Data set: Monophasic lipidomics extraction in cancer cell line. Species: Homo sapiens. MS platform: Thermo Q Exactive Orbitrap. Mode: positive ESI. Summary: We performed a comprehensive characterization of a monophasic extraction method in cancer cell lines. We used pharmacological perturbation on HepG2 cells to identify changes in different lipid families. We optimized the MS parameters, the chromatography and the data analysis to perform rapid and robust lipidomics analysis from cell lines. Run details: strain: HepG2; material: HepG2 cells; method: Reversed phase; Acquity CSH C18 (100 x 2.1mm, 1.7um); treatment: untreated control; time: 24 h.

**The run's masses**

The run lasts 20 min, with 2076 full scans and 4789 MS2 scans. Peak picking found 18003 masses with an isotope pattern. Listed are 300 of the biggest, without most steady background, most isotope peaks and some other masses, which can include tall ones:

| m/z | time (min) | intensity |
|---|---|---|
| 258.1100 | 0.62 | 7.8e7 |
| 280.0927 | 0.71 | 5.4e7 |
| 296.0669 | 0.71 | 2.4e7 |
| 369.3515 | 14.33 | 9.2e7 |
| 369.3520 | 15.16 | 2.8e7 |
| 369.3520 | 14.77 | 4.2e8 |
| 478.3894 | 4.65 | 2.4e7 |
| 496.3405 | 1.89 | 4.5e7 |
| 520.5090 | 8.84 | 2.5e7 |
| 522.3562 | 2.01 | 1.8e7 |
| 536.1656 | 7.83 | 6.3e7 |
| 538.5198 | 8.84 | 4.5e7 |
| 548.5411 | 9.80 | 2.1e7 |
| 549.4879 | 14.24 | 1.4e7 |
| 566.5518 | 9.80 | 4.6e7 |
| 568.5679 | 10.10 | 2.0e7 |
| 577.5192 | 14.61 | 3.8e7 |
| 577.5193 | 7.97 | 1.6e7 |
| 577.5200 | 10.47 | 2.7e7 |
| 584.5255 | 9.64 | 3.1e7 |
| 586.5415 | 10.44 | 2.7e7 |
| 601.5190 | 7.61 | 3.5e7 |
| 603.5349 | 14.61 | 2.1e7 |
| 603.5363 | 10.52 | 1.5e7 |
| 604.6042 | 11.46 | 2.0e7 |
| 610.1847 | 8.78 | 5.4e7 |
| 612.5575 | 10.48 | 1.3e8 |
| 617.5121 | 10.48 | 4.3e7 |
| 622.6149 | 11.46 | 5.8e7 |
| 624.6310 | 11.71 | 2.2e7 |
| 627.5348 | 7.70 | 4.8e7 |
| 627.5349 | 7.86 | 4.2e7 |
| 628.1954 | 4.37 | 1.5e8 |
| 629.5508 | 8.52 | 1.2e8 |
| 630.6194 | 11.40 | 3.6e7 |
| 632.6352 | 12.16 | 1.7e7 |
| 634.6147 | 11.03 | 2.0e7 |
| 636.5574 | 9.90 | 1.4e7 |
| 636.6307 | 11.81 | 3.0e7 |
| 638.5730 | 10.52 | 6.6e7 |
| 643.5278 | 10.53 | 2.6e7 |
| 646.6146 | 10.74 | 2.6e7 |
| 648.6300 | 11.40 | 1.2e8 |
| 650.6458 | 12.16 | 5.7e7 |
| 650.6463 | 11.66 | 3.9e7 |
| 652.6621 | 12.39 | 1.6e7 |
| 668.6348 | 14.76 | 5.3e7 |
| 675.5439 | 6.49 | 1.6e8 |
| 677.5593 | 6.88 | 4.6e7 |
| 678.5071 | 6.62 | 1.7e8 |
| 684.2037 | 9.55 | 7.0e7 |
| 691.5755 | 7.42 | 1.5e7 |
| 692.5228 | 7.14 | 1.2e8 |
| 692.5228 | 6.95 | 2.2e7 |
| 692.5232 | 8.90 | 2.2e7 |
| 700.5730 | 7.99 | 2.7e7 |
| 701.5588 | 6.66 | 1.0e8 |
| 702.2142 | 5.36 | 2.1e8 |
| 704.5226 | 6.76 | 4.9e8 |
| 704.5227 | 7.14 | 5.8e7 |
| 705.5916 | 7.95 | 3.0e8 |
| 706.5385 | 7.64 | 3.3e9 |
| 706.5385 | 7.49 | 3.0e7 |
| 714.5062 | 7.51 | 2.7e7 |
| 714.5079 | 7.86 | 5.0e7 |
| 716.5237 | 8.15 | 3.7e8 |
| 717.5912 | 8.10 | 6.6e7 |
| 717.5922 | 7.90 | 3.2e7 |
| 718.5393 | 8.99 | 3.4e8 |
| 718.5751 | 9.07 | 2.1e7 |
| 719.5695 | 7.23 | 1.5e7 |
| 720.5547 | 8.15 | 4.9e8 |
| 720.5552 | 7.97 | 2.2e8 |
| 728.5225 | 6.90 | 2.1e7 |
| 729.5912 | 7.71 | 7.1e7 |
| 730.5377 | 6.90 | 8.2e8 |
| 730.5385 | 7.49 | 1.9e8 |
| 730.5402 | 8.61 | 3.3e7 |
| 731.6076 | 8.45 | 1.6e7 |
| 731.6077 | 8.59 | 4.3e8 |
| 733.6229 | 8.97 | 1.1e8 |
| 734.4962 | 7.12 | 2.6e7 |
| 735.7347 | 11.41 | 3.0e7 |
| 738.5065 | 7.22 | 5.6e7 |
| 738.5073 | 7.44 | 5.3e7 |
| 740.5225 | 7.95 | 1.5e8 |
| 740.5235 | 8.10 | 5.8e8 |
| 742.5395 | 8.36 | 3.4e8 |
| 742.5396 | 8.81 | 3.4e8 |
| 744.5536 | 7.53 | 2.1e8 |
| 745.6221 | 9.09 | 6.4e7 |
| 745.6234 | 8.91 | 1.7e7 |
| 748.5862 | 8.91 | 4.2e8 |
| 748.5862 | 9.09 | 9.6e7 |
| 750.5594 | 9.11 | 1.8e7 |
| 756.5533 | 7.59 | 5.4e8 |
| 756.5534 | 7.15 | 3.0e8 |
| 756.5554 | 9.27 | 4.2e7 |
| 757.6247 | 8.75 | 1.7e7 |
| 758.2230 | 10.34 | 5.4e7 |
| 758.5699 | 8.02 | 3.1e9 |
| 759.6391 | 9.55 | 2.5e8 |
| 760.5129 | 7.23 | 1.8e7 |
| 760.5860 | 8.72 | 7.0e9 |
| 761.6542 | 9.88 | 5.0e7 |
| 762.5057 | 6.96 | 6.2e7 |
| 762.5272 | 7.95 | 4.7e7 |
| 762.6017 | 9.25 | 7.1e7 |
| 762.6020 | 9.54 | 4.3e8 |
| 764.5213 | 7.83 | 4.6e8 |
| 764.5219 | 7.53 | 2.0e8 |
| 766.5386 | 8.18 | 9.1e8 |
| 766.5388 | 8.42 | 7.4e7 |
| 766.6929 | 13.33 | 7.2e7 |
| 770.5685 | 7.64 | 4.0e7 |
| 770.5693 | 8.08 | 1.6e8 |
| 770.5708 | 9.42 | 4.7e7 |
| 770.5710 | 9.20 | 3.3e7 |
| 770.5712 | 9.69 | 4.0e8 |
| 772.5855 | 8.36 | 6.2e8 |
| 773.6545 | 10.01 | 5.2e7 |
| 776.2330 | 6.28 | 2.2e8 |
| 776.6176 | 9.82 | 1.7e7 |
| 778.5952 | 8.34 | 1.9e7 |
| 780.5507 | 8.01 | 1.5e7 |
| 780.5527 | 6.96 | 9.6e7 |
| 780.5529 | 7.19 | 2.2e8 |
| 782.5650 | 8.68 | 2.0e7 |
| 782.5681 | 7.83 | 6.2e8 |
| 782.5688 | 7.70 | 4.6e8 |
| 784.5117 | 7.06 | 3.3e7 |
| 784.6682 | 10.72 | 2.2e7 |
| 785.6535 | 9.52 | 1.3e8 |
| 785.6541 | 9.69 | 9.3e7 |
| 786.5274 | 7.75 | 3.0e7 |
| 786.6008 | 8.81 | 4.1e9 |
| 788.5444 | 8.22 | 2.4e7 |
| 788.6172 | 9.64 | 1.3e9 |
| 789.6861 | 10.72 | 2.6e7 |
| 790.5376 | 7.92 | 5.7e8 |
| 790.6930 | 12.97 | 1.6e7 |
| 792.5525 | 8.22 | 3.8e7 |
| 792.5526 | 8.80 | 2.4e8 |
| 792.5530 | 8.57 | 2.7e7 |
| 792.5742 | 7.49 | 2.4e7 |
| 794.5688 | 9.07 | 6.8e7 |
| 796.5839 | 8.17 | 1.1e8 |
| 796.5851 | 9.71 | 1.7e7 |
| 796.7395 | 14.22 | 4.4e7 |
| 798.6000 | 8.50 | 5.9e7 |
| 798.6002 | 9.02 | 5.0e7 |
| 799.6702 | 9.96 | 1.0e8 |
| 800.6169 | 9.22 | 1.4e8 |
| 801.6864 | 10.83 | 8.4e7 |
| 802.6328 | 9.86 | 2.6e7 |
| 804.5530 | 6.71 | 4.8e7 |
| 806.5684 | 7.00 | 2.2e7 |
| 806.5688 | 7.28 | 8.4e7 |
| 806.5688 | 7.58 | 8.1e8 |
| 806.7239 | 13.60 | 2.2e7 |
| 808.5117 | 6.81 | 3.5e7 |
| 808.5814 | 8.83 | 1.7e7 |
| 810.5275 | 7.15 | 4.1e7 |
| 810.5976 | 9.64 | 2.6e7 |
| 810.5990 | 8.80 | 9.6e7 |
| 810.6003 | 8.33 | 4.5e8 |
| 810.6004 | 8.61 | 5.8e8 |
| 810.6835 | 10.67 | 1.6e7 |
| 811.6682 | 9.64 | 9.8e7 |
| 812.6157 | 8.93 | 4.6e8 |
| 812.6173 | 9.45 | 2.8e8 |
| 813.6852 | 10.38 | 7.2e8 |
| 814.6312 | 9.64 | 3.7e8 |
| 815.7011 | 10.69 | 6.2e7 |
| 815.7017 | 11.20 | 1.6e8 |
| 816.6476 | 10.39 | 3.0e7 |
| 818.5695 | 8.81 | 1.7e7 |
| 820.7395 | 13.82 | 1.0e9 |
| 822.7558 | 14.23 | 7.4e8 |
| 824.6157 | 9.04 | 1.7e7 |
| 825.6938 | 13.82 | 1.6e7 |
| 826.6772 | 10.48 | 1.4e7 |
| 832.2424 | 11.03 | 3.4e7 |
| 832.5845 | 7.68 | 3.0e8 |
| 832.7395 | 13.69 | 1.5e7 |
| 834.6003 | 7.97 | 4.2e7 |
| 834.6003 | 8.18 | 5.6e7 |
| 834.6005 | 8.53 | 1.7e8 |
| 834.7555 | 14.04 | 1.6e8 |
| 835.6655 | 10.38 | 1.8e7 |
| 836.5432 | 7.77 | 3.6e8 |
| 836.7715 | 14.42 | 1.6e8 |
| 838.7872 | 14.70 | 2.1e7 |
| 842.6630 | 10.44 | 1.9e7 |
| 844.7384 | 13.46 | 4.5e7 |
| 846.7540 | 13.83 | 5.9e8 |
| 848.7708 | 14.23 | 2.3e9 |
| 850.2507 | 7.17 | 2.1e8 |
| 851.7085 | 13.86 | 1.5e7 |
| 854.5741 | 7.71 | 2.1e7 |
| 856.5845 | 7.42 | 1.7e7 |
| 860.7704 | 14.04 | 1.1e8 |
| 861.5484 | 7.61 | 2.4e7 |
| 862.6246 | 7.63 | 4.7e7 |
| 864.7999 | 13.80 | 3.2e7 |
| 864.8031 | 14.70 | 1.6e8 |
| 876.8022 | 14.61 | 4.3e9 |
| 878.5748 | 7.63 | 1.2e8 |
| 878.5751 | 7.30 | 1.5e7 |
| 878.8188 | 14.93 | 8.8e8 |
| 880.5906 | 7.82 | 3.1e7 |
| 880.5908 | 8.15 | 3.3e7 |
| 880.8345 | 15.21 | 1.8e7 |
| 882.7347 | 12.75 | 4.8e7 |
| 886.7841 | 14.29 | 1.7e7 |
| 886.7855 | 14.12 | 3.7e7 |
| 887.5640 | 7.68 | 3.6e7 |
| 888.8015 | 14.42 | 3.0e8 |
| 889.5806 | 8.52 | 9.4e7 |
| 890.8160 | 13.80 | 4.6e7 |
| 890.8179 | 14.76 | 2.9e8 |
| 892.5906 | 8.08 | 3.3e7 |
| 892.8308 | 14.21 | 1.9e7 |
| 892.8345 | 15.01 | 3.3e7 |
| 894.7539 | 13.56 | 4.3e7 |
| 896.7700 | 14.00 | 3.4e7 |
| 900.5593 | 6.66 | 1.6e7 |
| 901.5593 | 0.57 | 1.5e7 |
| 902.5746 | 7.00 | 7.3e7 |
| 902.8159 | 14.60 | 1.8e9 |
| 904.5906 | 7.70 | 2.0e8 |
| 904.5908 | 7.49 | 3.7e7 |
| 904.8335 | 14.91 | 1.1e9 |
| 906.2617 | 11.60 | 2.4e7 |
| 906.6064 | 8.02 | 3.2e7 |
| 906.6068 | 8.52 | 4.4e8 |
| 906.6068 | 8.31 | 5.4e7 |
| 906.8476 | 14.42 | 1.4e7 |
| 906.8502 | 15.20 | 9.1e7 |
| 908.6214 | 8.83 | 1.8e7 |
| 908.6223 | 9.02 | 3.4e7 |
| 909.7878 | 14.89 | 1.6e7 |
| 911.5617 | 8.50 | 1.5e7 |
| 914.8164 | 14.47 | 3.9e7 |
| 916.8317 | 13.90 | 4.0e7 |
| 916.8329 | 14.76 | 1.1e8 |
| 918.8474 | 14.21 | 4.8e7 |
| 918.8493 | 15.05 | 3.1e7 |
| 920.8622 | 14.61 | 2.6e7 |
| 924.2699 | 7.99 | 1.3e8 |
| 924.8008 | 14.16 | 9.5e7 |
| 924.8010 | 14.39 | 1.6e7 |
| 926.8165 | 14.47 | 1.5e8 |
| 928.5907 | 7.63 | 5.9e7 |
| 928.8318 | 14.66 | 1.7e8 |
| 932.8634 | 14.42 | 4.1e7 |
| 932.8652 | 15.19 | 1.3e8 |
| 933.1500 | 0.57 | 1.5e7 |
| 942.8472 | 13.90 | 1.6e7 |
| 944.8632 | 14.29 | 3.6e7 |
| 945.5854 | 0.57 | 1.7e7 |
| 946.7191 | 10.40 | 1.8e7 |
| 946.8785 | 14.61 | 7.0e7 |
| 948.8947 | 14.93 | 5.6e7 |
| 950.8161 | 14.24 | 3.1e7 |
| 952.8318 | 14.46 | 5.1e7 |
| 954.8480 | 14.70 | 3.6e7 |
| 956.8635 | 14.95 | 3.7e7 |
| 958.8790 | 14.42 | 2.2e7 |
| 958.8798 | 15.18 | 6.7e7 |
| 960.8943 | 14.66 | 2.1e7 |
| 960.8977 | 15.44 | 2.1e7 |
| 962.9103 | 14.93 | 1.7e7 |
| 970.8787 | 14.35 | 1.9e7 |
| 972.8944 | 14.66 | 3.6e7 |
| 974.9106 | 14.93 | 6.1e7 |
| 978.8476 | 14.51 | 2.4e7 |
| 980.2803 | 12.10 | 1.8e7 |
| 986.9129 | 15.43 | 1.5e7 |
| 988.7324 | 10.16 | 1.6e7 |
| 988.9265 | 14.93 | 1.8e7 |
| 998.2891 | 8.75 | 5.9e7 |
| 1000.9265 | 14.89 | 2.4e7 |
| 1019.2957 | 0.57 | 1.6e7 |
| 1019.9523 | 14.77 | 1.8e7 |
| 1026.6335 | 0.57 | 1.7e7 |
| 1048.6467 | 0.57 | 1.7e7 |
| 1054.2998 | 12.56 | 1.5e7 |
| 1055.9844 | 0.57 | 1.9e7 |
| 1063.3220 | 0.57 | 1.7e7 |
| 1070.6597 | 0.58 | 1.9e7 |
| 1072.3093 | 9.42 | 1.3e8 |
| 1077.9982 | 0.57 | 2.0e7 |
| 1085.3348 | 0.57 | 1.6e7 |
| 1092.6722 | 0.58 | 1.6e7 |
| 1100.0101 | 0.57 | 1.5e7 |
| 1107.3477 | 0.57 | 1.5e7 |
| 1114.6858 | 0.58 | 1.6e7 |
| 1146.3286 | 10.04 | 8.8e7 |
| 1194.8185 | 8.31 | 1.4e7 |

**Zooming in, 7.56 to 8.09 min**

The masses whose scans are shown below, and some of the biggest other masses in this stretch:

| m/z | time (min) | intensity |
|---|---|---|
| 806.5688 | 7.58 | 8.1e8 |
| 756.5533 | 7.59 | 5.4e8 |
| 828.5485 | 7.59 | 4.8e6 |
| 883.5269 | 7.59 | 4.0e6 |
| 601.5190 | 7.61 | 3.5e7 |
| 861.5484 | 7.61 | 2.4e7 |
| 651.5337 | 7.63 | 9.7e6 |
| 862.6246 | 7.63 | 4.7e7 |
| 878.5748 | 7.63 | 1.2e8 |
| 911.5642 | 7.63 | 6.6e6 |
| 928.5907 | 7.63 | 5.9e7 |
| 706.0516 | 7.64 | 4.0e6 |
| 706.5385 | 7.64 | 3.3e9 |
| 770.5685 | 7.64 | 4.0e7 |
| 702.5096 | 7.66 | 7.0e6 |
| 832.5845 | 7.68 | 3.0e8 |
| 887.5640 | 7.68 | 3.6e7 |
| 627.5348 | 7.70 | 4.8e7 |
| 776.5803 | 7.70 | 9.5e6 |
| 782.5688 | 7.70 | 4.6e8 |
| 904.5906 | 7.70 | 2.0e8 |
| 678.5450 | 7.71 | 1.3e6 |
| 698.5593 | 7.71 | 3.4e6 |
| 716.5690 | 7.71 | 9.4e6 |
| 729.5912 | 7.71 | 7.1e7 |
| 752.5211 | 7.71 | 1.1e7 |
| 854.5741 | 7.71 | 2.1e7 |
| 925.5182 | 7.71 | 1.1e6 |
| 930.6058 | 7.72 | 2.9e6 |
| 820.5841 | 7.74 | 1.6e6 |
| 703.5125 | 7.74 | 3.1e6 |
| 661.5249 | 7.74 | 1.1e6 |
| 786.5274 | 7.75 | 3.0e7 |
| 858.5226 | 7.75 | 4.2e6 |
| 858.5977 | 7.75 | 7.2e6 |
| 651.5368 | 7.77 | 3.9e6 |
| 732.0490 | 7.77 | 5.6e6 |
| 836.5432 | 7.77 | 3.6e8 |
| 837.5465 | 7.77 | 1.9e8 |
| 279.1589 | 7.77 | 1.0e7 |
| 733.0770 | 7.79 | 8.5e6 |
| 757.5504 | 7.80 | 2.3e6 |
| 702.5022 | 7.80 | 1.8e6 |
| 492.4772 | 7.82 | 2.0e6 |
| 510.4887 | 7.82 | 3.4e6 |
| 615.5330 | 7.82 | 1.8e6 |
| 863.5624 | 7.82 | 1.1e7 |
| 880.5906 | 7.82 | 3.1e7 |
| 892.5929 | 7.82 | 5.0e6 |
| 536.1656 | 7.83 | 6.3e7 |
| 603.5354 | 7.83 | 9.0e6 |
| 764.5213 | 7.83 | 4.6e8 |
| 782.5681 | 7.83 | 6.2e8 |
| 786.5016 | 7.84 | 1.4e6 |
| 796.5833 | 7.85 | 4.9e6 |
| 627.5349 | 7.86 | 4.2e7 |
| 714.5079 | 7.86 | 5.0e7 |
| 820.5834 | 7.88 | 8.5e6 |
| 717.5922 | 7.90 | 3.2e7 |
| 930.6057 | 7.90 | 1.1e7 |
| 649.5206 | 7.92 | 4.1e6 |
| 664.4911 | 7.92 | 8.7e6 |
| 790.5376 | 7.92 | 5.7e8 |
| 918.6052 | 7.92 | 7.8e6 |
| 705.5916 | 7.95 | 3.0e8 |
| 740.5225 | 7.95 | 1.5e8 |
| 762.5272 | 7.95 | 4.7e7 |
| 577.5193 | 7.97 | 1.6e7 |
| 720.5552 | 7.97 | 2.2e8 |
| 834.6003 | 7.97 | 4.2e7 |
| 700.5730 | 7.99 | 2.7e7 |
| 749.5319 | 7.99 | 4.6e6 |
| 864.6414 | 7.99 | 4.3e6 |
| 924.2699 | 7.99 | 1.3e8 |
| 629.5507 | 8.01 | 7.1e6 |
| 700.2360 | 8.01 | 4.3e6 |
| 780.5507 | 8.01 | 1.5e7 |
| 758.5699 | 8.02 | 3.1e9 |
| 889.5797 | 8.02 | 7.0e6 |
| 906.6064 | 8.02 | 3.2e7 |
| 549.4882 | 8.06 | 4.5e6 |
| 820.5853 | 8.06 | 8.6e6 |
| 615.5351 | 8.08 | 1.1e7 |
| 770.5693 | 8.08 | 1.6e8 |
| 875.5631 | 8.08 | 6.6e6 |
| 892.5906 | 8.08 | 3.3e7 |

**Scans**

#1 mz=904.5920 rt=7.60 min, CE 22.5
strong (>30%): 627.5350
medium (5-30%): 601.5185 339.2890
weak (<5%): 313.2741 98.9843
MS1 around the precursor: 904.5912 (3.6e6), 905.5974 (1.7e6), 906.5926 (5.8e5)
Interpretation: Fragments are those of a phosphatidylinositol. Mass fits PI 38:4, C47H83O13P, as [M+NH4]+. Sum composition; the individual chains are not resolved.
Assigned peaks:
- 627.5350 = C41H71O4+
- 601.5185 = C39H69O4+
- 339.2890 = C21H39O3+
- 313.2741 = C19H37O3+
- 98.9843 = H4O4P+

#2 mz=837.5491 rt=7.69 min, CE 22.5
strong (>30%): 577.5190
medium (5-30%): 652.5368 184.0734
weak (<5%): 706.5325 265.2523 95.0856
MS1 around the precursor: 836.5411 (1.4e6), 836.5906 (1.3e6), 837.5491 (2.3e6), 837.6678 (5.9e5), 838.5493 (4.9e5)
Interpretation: [M+H]+ of PS 40:6, C46H78NO10P. The selected precursor is its M+1 isotope peak. (p = 0.92)

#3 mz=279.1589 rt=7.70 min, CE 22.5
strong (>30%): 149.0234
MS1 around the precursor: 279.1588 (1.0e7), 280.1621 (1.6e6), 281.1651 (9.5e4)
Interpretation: C16H23O4+; most likely C16H22O4 as [M+H]+. No structure assigned. (p = 0.72).
Candidates for C16H22O4 [M+H]+, with the chance of each:
- Dibutyl phthalate, CCCCOC(=O)c1ccccc1C(=O)OCCCC, p=0.44
- Diisobutyl phthalate, CC(C)COC(=O)c1ccccc1C(=O)OCC(C)C, p=0.09
- Butyl isobutyl phthalate, CCCCOC(=O)c1ccccc1C(=O)OCC(C)C, p=0.05
- Octyl hydrogen phthalate, CCCCCCCCOC(=O)c1ccccc1C(=O)O, p=0.05
- not listed, p=0.37
Assigned peaks:
- 149.0234 = C8H5O3+

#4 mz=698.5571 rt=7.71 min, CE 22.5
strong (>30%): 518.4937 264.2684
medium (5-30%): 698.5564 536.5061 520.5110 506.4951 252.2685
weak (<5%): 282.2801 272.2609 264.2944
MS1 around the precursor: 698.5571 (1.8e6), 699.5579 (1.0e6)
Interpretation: The fragments point to hexosylceramide: HexCer 18:1;O2/16:1, C40H75NO8, [M+H]+. Double-bond positions are not determined.
Assigned peaks:
- 698.5564 = C40H76NO8+ precursor
- 536.5061 = C34H66NO3+
- 520.5110 = C34H66NO2+
- 518.4937 = C34H64NO2+
- 506.4951 = C33H64NO2+
- 282.2801 = C18H36NO+
- 264.2684 = C18H34N+
- 252.2685 = C17H34N+

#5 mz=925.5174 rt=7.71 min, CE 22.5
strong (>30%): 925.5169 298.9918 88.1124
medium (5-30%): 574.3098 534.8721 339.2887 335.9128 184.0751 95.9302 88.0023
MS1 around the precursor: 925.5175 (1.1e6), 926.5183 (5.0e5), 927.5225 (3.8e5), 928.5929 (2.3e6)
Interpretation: Appears at about the same time as scan 1, and together they fit one molecule, C47H83O13P, as [M+NH4]+ there and [M+K]+ here. Probably PI 38:4, C47H83O13P, as [M+K]+. This ion alone may not settle the call. (p = 0.85).
Assigned peaks:
- 925.5169 = C47H83KO13P+ precursor
- 339.2887 = C21H39O3+
- 298.9918 = C6H13KO9P+

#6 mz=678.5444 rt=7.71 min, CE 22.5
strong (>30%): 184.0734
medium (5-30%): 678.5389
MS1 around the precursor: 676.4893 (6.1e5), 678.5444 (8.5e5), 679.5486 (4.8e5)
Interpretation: Level 3: PC O-29:0 | C37H76NO7P | [M+H]+. Only the total of carbons and double bonds is known.
Assigned peaks:
- 678.5389 = C37H77NO7P+ precursor
- 184.0734 = C5H15NO4P+

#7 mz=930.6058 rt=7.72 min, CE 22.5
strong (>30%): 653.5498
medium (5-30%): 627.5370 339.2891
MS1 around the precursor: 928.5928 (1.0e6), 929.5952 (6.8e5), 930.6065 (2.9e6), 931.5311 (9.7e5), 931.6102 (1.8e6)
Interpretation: Level 3: PI 40:5 | C49H85O13P | [M+NH4]+. Sum composition; the individual chains are not resolved.
Assigned peaks:
- 627.5370 = C41H71O4+
- 339.2891 = C21H39O3+

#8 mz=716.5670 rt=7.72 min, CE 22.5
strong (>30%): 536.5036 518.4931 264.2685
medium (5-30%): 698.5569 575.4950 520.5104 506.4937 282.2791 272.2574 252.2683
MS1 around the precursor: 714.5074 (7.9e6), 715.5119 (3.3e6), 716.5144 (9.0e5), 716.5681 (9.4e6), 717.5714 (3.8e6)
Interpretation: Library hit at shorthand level: HexCer 34:1;O3 | C40H77NO9 | [M+H]+. Sum composition; the individual chains are not resolved. Class: hexosylceramide.
Assigned peaks:
- 698.5569 = C40H76NO8+ loss of H2O
- 536.5036 = C34H66NO3+
- 520.5104 = C34H66NO2+
- 506.4937 = C33H64NO2+
- 282.2791 = C18H36NO+
- 272.2574 = C16H34NO2+
- 264.2685 = C18H34N+
- 252.2683 = C17H34N+

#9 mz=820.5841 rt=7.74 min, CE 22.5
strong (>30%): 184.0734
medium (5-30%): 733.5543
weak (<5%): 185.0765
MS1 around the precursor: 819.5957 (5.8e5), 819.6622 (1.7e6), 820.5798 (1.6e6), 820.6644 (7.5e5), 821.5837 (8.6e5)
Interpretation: Tentative composition C47H83NO8P+. (p = 0.81). Class: Glycerophospholipids. This scan alone may not settle the call.
Assigned peaks:
- 733.5543 = C44H78O6P+ loss of C3H5NO2
- 184.0734 = C5H15NO4P+

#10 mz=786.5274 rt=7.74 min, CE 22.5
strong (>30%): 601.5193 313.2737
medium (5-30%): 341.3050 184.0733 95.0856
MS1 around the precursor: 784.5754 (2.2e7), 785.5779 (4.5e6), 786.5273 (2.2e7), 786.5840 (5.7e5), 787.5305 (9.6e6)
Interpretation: [M+H]+ of PS 36:3, C42H76NO10P (rule-based lipid annotation).
Assigned peaks:
- 601.5193 = C39H69O4+
- 341.3050 = C21H41O3+
- 313.2737 = C19H37O3+
- 95.0856 = C7H11+

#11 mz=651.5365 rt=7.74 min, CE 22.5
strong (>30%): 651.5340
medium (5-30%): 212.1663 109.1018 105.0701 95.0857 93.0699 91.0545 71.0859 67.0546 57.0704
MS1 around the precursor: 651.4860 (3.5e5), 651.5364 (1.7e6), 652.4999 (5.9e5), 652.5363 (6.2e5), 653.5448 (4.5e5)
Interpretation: Tentative composition C43H71O4+.
Assigned peaks:
- 651.5340 = C43H71O4+ precursor
- 109.1018 = C8H13+
- 105.0701 = C8H9+
- 95.0857 = C7H11+
- 93.0699 = C7H9+
- 91.0545 = C7H7+
- 71.0859 = C5H11+
- 67.0546 = C5H7+
- 57.0704 = C4H9+

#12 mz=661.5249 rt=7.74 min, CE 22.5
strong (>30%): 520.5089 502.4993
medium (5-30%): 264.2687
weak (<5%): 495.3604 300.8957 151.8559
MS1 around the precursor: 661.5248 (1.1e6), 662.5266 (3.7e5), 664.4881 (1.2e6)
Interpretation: [M+H]+ of PE-Cer 34:1;O2, C36H73N2O6P. (p = 0.97).
Assigned peaks:
- 520.5089 = C34H66NO2+
- 502.4993 = C34H64NO+
- 264.2687 = C18H34N+

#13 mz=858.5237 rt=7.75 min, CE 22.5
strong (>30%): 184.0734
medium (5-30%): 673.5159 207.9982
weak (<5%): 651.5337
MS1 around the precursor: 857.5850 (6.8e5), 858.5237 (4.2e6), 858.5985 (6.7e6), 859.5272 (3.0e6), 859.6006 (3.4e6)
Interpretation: Composition C46H78NNaO10P+; not identified further. (p = 0.94).
Assigned peaks:
- 207.9982 = C3H8NNaO6P+

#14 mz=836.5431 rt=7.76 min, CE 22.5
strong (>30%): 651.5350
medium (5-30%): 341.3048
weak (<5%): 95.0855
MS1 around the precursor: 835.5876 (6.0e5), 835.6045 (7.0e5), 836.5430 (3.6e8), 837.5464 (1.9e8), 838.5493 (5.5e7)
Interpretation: [M+H]+ of PS 40:6, C46H78NO10P (rule-based lipid annotation). Sum composition; the individual chains are not resolved.
Assigned peaks:
- 341.3048 = C21H41O3+
- 95.0855 = C7H11+

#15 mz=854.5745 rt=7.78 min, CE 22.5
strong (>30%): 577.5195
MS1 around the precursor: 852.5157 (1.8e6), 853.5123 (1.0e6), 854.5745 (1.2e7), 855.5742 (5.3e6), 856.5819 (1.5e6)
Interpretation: [M+NH4]+ of PI 34:1, C43H81O13P (rule-based lipid annotation). Sum composition; the individual chains are not resolved.
Assigned peaks:
- 577.5195 = C37H69O4+

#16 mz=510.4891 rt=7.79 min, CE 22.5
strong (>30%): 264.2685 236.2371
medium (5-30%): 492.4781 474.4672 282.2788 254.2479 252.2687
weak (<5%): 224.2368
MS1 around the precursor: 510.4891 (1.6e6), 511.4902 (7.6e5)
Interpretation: Level 3: Cer 32:1;O2 | C32H63NO3 | [M+H]+.
Assigned peaks:
- 492.4781 = C32H62NO2+ loss of H2O
- 474.4672 = C32H60NO+ loss of 2 H2O
- 282.2788 = C18H36NO+
- 264.2685 = C18H34N+
- 254.2479 = C16H32NO+
- 252.2687 = C17H34N+
- 236.2371 = C16H30N+
- 224.2368 = C15H30N+

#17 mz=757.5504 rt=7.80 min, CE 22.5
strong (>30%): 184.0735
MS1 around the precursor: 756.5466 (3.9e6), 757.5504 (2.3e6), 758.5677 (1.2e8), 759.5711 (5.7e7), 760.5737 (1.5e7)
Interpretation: A weak lead: PE 36:4, C41H74NO8P, [M+NH4]+. This ion alone may not settle the call. (p = 0.57).
Assigned peaks:
- 184.0735 = C5H15NO4P+

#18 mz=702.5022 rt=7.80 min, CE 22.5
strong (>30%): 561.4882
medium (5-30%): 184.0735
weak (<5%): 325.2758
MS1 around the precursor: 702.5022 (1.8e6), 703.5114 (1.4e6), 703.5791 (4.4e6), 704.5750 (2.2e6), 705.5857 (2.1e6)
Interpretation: Composition C38H73NO8P+; not identified further. (p = 1.00).
Assigned peaks:
- 561.4882 = C36H65O4+
- 184.0735 = C5H15NO4P+

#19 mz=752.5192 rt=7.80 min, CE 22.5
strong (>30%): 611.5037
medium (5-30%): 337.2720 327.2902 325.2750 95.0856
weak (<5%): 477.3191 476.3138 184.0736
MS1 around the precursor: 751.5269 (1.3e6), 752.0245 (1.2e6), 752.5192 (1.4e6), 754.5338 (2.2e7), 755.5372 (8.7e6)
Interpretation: PE 37:5, C42H74NO8P, [M+H]+; phosphatidylethanolamine by its class-specific fragments. Only the total of carbons and double bonds is known.
Assigned peaks:
- 611.5037 = C40H67O4+
- 476.3138 = C24H47NO6P+
- 337.2720 = C21H37O3+
- 327.2902 = C20H39O3+
- 325.2750 = C20H37O3+
- 95.0856 = C7H11+

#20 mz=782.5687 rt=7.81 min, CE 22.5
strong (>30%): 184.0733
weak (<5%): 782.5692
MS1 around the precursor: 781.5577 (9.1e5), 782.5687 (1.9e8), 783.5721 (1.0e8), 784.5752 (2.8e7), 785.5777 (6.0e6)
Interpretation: Probably PC 36:4, C44H80NO8P, as [M+H]+. (p = 0.74).
Assigned peaks:
- 782.5692 = C44H81NO8P+ precursor
- 184.0733 = C5H15NO4P+

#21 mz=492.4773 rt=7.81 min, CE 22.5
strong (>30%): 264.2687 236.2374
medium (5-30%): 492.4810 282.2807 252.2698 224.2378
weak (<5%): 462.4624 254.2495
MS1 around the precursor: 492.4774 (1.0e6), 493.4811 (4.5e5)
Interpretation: Elutes with scan 16, and together they fit one molecule, C32H63NO3, as [M+H]+ there and [M+H-H2O]+ here. So this ion is probably C32H62NO2+.
Assigned peaks:
- 492.4810 = C32H62NO2+ precursor
- 282.2807 = C18H36NO+
- 264.2687 = C18H34N+
- 252.2698 = C17H34N+
- 236.2374 = C16H30N+
- 224.2378 = C15H30N+

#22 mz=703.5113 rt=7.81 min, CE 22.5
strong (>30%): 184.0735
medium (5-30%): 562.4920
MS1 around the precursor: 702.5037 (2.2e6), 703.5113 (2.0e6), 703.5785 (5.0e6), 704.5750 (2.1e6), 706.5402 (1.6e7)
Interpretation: Composition C38H73NO8P+; not identified further. (p = 0.98) Class: Glycerophospholipids. The selected precursor is its M+1 isotope peak. The spectrum may be mixed.

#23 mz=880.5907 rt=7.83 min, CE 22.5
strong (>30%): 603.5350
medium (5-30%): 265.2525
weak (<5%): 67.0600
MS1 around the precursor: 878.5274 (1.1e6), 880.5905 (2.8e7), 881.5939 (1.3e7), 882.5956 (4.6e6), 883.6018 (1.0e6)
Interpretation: phosphatidylinositol; PI 36:2; C45H83O13P; [M+NH4]+. Sum composition; the individual chains are not resolved.
Assigned peaks:
- 603.5350 = C39H71O4+
- 265.2525 = C18H33O+

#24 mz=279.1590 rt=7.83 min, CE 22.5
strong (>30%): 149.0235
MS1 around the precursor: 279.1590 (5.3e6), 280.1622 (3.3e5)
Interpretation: C16H23O4+; most likely C16H22O4 as [M+H]+. No structure assigned. (p = 0.77). Class: Benzene and substituted derivatives.
Candidates for C16H22O4 [M+H]+, with the chance of each:
- Dibutyl phthalate, CCCCOC(=O)c1ccccc1C(=O)OCCCC, p=0.44
- Diisobutyl phthalate, CC(C)COC(=O)c1ccccc1C(=O)OCC(C)C, p=0.09
- Octyl hydrogen phthalate, CCCCCCCCOC(=O)c1ccccc1C(=O)O, p=0.05
- Butyl isobutyl phthalate, CCCCOC(=O)c1ccccc1C(=O)OCC(C)C, p=0.05
- not listed, p=0.37
Assigned peaks:
- 149.0235 = C8H5O3+

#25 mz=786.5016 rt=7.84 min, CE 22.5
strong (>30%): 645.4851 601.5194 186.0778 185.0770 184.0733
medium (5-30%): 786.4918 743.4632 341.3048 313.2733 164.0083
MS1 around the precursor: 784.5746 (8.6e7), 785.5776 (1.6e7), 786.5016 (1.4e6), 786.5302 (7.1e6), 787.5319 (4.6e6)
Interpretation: Composition C43H74NNaO8P+; not identified further. (p = 0.96). Class: Glycerophospholipids. This ion alone may not settle the call.
Assigned peaks:
- 743.4632 = C41H69NaO8P+ loss of C2H5N
- 645.4851 = C41H66NaO4+
- 341.3048 = C21H41O3+
- 313.2733 = C19H37O3+
- 164.0083 = C2H8NNaO4P+

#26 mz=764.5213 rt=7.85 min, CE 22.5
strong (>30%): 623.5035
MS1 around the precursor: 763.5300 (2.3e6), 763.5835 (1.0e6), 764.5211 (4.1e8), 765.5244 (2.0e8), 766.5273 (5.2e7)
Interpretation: phosphatidylethanolamine; PE 38:6; C43H74NO8P; [M+H]+.
Assigned peaks:
- 623.5035 = C41H67O4+

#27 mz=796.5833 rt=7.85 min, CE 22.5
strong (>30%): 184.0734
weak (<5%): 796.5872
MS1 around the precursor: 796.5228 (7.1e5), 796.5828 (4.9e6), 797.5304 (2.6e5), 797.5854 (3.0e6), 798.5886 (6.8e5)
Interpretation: C45H83NO8P+; most likely C45H82NO8P as [M+H]+. No structure assigned. (p = 0.88). Class: Glycerophospholipids.
Assigned peaks:
- 796.5872 = C45H83NO8P+ precursor
- 184.0734 = C5H15NO4P+

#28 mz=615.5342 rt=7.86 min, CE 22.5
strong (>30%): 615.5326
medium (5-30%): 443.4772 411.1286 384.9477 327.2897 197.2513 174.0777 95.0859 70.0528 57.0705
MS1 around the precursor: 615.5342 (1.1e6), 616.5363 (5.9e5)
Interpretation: Tentative composition C40H71O4+. This scan alone may not settle the call.

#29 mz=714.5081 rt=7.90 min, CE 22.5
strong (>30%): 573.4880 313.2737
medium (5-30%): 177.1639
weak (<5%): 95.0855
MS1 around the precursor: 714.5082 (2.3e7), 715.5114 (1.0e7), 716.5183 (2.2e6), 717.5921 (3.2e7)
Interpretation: PE 34:3, C39H72NO8P, [M+H]+; phosphatidylethanolamine by its class-specific fragments. Only the total of carbons and double bonds is known.
Assigned peaks:
- 573.4880 = C37H65O4+
- 313.2737 = C19H37O3+
- 177.1639 = C13H21+
- 95.0855 = C7H11+

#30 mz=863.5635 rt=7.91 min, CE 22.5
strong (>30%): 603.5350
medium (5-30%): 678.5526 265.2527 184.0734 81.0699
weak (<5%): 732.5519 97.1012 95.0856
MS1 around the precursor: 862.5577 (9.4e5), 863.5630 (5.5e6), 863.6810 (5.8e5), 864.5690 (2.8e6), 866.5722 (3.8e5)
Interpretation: Appears at about the same time as scan 23, and together they fit one molecule, C45H83O13P, as [M+NH4]+ there and [M+H]+ here. Probably PI 36:2, C45H83O13P, as [M+H]+. (p = 0.80).
Assigned peaks:
- 603.5350 = C39H71O4+
- 265.2527 = C18H33O+
- 97.1012 = C7H13+
- 95.0856 = C7H11+
- 81.0699 = C6H9+

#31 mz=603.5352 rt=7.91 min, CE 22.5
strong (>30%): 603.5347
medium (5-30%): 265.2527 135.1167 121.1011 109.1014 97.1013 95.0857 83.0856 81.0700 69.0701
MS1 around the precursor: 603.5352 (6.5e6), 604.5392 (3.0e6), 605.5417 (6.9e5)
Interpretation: Elutes with scan 23, whose fragments include this mass, so it may be a piece formed before the scan. Going by this scan only: Composition C39H71O4+; not identified further. (p = 1.00). Class: Glycerolipids.
Assigned peaks:
- 603.5347 = C39H71O4+ precursor
- 265.2527 = C18H33O+
- 135.1167 = C10H15+
- 121.1011 = C9H13+
- 109.1014 = C8H13+
- 97.1013 = C7H13+
- 95.0857 = C7H11+
- 83.0856 = C6H11+
- 81.0700 = C6H9+
- 69.0701 = C5H9+

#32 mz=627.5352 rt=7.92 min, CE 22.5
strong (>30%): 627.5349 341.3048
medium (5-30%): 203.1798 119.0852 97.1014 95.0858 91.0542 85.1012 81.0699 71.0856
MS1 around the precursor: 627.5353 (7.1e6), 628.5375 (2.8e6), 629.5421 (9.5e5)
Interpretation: Tentative composition C41H71O4+. (p = 0.51).
Assigned peaks:
- 627.5349 = C41H71O4+ precursor
- 341.3048 = C21H41O3+
- 203.1798 = C15H23+
- 119.0852 = C9H11+
- 97.1014 = C7H13+
- 95.0858 = C7H11+
- 91.0542 = C7H7+
- 85.1012 = C6H13+
- 81.0699 = C6H9+
- 71.0856 = C5H11+

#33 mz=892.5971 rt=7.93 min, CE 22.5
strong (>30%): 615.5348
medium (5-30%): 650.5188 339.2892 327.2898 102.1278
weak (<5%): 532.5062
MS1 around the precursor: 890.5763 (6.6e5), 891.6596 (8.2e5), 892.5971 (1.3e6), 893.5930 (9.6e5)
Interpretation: Tentative composition C46H87NO13P+. This scan alone may not settle the call. (p = 0.82).
Assigned peaks:
- 650.5188 = C35H72NO9+
- 615.5348 = C40H71O4+
- 532.5062 = C35H66NO2+
- 339.2892 = C21H39O3+
- 327.2898 = C20H39O3+

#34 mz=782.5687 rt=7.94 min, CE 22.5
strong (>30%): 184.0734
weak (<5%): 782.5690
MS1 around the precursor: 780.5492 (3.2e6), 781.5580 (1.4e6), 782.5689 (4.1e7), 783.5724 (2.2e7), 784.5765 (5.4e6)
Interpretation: Probably PC 36:4, C44H80NO8P, as [M+H]+. (p = 0.74).
Assigned peaks:
- 782.5690 = C44H81NO8P+ precursor
- 184.0734 = C5H15NO4P+

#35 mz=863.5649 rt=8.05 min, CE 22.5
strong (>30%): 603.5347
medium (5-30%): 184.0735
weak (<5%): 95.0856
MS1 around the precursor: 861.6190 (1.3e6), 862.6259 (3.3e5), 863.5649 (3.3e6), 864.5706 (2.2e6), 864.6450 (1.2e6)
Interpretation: This mass peaks at the same time as that of scan 23, and the two masses fit one molecule, C45H83O13P, as [M+NH4]+ there and [M+H]+ here. Probably PI 36:2, C45H83O13P, as [M+H]+. (p = 0.80).
Assigned peaks:
- 603.5347 = C39H71O4+
- 95.0856 = C7H11+

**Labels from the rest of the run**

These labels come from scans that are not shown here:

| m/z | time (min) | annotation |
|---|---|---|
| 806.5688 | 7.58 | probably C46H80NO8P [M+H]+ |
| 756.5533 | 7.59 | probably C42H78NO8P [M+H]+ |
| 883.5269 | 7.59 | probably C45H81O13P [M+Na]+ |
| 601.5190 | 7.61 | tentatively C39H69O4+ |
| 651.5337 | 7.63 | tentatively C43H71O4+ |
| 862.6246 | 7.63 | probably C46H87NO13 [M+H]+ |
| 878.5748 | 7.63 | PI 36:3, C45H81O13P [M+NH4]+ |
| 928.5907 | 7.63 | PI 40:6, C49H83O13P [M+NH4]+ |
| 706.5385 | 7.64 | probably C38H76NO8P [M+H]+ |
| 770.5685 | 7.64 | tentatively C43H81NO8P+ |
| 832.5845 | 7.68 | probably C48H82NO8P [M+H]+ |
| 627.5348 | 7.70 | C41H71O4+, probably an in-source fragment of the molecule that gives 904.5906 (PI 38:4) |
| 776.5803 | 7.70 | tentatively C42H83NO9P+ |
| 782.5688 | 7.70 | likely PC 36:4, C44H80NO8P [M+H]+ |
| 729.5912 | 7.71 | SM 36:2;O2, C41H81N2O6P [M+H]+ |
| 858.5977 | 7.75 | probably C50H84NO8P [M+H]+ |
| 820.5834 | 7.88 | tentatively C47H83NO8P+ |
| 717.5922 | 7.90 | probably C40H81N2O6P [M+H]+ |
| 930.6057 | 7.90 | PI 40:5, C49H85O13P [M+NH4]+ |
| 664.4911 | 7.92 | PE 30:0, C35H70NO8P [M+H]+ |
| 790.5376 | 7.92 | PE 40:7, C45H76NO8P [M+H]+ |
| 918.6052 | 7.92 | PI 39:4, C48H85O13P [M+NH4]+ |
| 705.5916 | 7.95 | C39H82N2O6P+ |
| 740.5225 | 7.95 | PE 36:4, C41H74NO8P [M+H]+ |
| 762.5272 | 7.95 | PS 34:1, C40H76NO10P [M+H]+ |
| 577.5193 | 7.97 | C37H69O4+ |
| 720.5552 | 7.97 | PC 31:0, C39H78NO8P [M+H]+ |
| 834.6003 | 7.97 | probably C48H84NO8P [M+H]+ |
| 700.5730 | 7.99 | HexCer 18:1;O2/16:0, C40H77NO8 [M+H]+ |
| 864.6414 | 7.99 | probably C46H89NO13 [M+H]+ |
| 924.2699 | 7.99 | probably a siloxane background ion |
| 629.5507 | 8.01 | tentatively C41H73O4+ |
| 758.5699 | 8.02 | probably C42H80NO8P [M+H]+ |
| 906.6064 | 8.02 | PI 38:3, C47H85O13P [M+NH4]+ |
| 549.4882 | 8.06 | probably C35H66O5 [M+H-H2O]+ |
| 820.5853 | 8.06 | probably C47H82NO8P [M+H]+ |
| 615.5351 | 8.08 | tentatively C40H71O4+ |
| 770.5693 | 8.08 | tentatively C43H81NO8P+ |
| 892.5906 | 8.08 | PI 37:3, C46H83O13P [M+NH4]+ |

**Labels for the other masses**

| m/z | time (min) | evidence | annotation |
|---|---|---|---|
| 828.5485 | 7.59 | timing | probably [M+Na]+ of the molecule that gives 806.5688 (C46H80NO8P) |
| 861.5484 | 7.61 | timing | probably [M+H]+ of the molecule that gives 878.5748 (PI 36:3) |
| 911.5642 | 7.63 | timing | probably [M+H]+ of the molecule that gives 928.5907 (PI 40:6) |
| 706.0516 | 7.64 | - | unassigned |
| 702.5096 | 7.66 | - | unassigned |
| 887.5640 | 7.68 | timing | probably [M+H]+ of the molecule that gives 904.5906 (PI 38:4) |
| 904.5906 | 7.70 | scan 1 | PI 38:4, C47H83O13P [M+NH4]+ |
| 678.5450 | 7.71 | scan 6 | PC O-29:0, C37H76NO7P [M+H]+ |
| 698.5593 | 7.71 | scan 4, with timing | HexCer 18:1;O2/16:1, C40H75NO8 [M+H]+, though it may just be [M+H-H2O]+ of the molecule that gives 716.5690 (putatively HexCer 34:1;O3) |
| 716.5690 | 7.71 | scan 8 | putatively HexCer 34:1;O3, C40H77NO9 [M+H]+ |
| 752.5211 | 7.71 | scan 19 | PE 37:5, C42H74NO8P [M+H]+ |
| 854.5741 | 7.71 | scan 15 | PI 34:1, C43H81O13P [M+NH4]+ |
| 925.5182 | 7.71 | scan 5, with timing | probably [M+K]+ of the molecule that gives 904.5906 (PI 38:4) |
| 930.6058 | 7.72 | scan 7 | PI 40:5, C49H85O13P [M+NH4]+ |
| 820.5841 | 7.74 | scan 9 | tentatively C47H83NO8P+ |
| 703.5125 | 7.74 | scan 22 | perhaps an isotope peak of C38H73NO8P+ |
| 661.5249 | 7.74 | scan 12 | PE-Cer 34:1;O2, C36H73N2O6P [M+H]+ |
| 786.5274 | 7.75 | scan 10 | PS 36:3, C42H76NO10P [M+H]+ |
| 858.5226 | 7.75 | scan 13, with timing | probably [M+Na]+ of the molecule that gives 836.5432 (PS 40:6) |
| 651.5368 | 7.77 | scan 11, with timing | C43H71O4+, probably an in-source fragment of the molecule that gives 836.5432 (PS 40:6) |
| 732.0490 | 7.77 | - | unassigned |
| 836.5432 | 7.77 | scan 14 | PS 40:6, C46H78NO10P [M+H]+ |
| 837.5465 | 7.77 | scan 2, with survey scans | probably an isotope peak of 836.5432 |
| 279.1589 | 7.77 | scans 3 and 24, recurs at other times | probably C16H22O4 [M+H]+ (perhaps background, or a peak's tail) |
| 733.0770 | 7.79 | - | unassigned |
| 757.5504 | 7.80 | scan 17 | tentatively PE 36:4, C41H74NO8P [M+NH4]+ |
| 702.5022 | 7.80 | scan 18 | C38H73NO8P+ |
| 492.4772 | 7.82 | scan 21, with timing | probably [M+H-H2O]+ of the molecule that gives 510.4887 (Cer 32:1;O2) |
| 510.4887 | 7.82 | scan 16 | Cer 32:1;O2, C32H63NO3 [M+H]+ |
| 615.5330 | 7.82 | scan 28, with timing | C40H71O4+, probably an in-source fragment of the molecule that gives 892.5929 (tentatively C46H87NO13P+) |
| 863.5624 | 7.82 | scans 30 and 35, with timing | probably [M+H]+ of the molecule that gives 880.5906 (PI 36:2) |
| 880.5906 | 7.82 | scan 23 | PI 36:2, C45H83O13P [M+NH4]+ |
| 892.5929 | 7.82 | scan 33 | tentatively C46H87NO13P+ |
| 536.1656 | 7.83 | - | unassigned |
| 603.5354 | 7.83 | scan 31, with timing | C39H71O4+, probably an in-source fragment of the molecule that gives 880.5906 (PI 36:2) |
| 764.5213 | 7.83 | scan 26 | PE 38:6, C43H74NO8P [M+H]+ |
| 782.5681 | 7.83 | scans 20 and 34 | likely PC 36:4, C44H80NO8P [M+H]+ |
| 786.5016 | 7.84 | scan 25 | probably C43H74NNaO8P+ |
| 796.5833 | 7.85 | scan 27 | probably C45H82NO8P [M+H]+ |
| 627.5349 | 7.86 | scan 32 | tentatively C41H71O4+ |
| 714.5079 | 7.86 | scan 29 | PE 34:3, C39H72NO8P [M+H]+ |
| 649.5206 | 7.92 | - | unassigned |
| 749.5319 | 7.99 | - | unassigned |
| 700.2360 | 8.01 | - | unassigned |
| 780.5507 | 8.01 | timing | probably [M+Na]+ of the molecule that gives 758.5699 (C42H80NO8P) |
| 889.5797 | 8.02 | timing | probably [M+H]+ of the molecule that gives 906.6064 (PI 38:3) |
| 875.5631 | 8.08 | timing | probably [M+H]+ of the molecule that gives 892.5906 (PI 37:3) |

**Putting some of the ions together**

- At 7.58 min, 2 masses probably come from one molecule, C46H80NO8P: 806.5688 [M+H]+ and 828.5485 [M+Na]+.
- At 7.63 min, 2 masses probably come from one molecule, PI 36:3 (C45H81O13P): 878.5748 [M+NH4]+ and 861.5484 [M+H]+.
- At 7.63 min, 2 masses probably come from one molecule, PI 40:6 (C49H83O13P): 928.5907 [M+NH4]+ and 911.5642 [M+H]+.
- At 7.70 min, 4 masses probably come from one molecule, PI 38:4 (C47H83O13P): 904.5906 [M+NH4]+, 887.5640 [M+H]+, 925.5182 [M+K]+ and 627.5348 fragment.
- At 7.77 min, 3 masses probably come from one molecule, PS 40:6 (C46H78NO10P): 836.5432 [M+H]+, 858.5226 [M+Na]+ and 651.5368 fragment.
- At 7.82 min, 3 masses probably come from one molecule, PI 36:2 (C45H83O13P): 880.5906 [M+NH4]+, 863.5624 [M+H]+ and 603.5354 fragment.
- At 7.82 min, 2 masses probably come from one molecule, Cer 32:1;O2 (C32H63NO3): 510.4887 [M+H]+ and 492.4772 [M+H-H2O]+.
- At 8.02 min, 2 masses probably come from one molecule, PI 38:3 (C47H85O13P): 906.6064 [M+NH4]+ and 889.5797 [M+H]+.
- At 8.02 min, 2 masses probably come from one molecule, C42H80NO8P: 758.5699 [M+H]+ and 780.5507 [M+Na]+.
- At 8.08 min, 2 masses probably come from one molecule, PI 37:3 (C46H83O13P): 892.5906 [M+NH4]+ and 875.5631 [M+H]+.